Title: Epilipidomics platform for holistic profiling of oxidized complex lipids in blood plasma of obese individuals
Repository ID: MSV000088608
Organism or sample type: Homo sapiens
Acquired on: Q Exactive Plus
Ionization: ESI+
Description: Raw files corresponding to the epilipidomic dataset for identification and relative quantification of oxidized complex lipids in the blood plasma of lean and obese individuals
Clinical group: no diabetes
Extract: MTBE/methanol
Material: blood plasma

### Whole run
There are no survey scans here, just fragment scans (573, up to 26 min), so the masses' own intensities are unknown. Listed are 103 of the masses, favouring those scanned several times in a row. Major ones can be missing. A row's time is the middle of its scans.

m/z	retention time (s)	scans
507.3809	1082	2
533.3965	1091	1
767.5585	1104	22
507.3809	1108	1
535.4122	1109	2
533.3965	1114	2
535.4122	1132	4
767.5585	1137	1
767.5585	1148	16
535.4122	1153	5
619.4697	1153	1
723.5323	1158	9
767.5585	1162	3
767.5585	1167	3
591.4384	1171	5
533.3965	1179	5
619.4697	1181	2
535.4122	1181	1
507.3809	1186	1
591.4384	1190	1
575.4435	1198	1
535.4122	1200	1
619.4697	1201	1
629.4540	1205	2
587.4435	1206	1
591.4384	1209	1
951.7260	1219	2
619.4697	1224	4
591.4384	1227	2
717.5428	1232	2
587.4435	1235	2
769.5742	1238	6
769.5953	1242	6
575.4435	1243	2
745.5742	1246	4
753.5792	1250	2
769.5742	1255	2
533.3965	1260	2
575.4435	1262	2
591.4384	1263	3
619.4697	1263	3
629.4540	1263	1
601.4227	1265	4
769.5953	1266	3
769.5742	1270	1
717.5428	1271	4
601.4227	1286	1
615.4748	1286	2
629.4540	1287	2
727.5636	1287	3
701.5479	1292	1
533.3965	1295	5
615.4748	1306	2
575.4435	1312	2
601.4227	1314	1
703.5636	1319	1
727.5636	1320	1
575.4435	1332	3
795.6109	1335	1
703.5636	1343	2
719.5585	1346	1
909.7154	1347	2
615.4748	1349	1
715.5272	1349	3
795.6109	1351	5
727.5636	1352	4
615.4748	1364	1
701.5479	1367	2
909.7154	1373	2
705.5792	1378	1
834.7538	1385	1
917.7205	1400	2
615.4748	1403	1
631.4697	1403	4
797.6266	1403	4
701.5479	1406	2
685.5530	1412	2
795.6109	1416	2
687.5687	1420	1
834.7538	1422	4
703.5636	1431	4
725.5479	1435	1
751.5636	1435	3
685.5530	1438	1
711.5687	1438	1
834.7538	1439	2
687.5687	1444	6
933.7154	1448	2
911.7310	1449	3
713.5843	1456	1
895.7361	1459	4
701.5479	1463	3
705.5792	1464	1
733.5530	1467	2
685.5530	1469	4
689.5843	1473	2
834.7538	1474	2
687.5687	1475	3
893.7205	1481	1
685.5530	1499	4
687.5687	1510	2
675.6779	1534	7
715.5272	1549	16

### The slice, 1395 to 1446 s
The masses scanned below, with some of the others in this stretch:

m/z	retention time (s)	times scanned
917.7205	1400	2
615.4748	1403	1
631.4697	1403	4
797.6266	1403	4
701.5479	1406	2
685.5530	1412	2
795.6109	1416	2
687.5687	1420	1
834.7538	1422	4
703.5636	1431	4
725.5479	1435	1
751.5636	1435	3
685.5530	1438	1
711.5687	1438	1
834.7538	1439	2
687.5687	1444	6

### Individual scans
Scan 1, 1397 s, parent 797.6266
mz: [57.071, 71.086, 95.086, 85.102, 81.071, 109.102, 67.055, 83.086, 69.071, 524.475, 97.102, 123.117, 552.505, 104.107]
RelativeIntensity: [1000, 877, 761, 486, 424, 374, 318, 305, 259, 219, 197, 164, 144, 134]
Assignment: Small ions: 109.102 C8H13+, 104.107 C5H14NO+, 97.102 C7H13+, 95.086 C7H11+, 85.102 C6H13+, 83.086 C6H11+, 81.071 C6H9+, 71.086 C5H11+, 69.071 C5H9+.

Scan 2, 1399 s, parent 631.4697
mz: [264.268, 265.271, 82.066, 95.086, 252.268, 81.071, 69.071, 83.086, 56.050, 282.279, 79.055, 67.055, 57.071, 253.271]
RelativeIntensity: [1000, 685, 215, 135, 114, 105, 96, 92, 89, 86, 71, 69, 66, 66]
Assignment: Small ions: 95.086 C7H11+, 83.086 C6H11+, 82.066 C5H8N+, 81.071 C6H9+.

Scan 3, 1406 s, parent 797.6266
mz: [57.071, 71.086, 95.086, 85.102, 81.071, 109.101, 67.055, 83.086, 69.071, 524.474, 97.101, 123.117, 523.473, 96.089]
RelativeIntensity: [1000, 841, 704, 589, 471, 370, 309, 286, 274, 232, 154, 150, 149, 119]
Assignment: Small ions: 123.117 C9H15+, 109.101 C8H13+, 97.101 C7H13+, 95.086 C7H11+, 85.102 C6H13+, 83.086 C6H11+, 81.071 C6H9+, 71.086 C5H11+, 69.071 C5H9+.

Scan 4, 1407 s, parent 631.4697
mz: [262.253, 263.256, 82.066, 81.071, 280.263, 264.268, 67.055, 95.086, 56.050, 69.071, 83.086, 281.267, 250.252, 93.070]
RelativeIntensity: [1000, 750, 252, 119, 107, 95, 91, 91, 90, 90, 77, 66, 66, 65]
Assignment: Small ions: 95.086 C7H11+, 93.070 C7H9+, 83.086 C6H11+, 82.066 C5H8N+, 81.071 C6H9+.

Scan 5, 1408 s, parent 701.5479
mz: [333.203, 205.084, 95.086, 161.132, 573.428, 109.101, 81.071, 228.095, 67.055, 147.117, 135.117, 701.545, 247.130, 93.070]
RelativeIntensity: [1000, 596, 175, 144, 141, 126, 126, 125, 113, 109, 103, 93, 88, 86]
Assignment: Best ion formula, uncertain: C45H74NaO4+.

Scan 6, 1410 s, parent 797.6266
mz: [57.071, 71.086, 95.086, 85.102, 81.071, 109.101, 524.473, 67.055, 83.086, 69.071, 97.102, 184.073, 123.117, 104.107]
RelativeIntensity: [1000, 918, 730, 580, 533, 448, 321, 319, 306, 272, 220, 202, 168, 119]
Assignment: Small ions: 109.101 C8H13+, 104.107 C5H14NO+, 97.102 C7H13+, 95.086 C7H11+, 85.102 C6H13+, 83.086 C6H11+, 81.071 C6H9+, 71.086 C5H11+.

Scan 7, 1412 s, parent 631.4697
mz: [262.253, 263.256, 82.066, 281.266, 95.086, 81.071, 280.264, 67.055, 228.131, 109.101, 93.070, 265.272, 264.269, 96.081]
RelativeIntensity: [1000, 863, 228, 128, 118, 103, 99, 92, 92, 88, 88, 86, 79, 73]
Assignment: Small ions: 109.101 C8H13+, 96.081 C6H10N+, 95.086 C7H11+, 93.070 C7H9+, 82.066 C5H8N+, 81.071 C6H9+.

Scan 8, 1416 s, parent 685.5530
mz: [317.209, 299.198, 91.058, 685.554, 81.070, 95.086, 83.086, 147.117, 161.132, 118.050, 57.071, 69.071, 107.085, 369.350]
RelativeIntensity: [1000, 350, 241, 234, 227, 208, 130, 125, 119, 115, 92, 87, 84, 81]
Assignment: Best ion formula, uncertain: C45H74NaO3+.

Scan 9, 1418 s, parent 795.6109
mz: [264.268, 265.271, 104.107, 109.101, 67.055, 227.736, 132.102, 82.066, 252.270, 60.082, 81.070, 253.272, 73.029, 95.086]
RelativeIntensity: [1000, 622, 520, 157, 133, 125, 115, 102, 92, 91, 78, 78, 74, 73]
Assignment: Small ions: 109.101 C8H13+, 104.107 C5H14NO+, 95.086 C7H11+, 82.066 C5H8N+, 81.070 C6H9+, 73.029 C3H5O2+, 67.055 C5H7+.

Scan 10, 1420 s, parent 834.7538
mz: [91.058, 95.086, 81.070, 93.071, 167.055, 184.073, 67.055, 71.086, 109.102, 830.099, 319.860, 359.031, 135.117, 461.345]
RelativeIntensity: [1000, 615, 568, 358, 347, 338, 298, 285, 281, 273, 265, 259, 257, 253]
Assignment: Small ions: 109.102 C8H13+, 95.086 C7H11+, 93.071 C7H9+, 81.070 C6H9+.

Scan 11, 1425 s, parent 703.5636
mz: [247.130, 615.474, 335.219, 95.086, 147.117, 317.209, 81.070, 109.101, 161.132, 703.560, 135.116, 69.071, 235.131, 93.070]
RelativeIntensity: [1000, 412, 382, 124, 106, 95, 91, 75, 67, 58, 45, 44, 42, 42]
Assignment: Best ion formula, uncertain: C45H76NaO4+.

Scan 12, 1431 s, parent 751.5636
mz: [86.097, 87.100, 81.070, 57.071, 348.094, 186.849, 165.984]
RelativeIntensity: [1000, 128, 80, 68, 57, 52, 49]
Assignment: Small ions: 86.097 C5H12N+, 81.070 C6H9+.

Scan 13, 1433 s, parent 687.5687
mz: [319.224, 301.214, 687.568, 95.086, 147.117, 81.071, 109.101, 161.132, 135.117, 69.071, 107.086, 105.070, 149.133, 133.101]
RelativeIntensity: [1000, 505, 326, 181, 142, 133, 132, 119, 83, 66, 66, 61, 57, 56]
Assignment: Best ion formula, uncertain: C45H76NaO3+.

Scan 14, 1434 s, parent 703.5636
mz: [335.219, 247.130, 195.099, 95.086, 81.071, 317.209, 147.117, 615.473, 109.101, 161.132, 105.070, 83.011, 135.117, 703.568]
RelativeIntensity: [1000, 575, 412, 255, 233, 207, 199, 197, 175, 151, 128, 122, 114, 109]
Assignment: Best ion formula, uncertain: C45H76NaO4+.

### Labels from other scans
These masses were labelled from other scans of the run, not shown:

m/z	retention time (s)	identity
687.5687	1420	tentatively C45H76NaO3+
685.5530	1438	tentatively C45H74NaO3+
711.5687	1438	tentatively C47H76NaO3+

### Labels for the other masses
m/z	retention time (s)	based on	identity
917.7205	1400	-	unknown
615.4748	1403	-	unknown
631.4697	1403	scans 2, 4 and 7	unknown
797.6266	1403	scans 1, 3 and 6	unknown
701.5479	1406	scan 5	tentatively C45H74NaO4+
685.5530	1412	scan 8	tentatively C45H74NaO3+
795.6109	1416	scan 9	unknown
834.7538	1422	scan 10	unknown
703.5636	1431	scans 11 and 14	tentatively C45H76NaO4+
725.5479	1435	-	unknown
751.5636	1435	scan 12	unknown
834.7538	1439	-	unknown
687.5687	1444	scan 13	tentatively C45H76NaO3+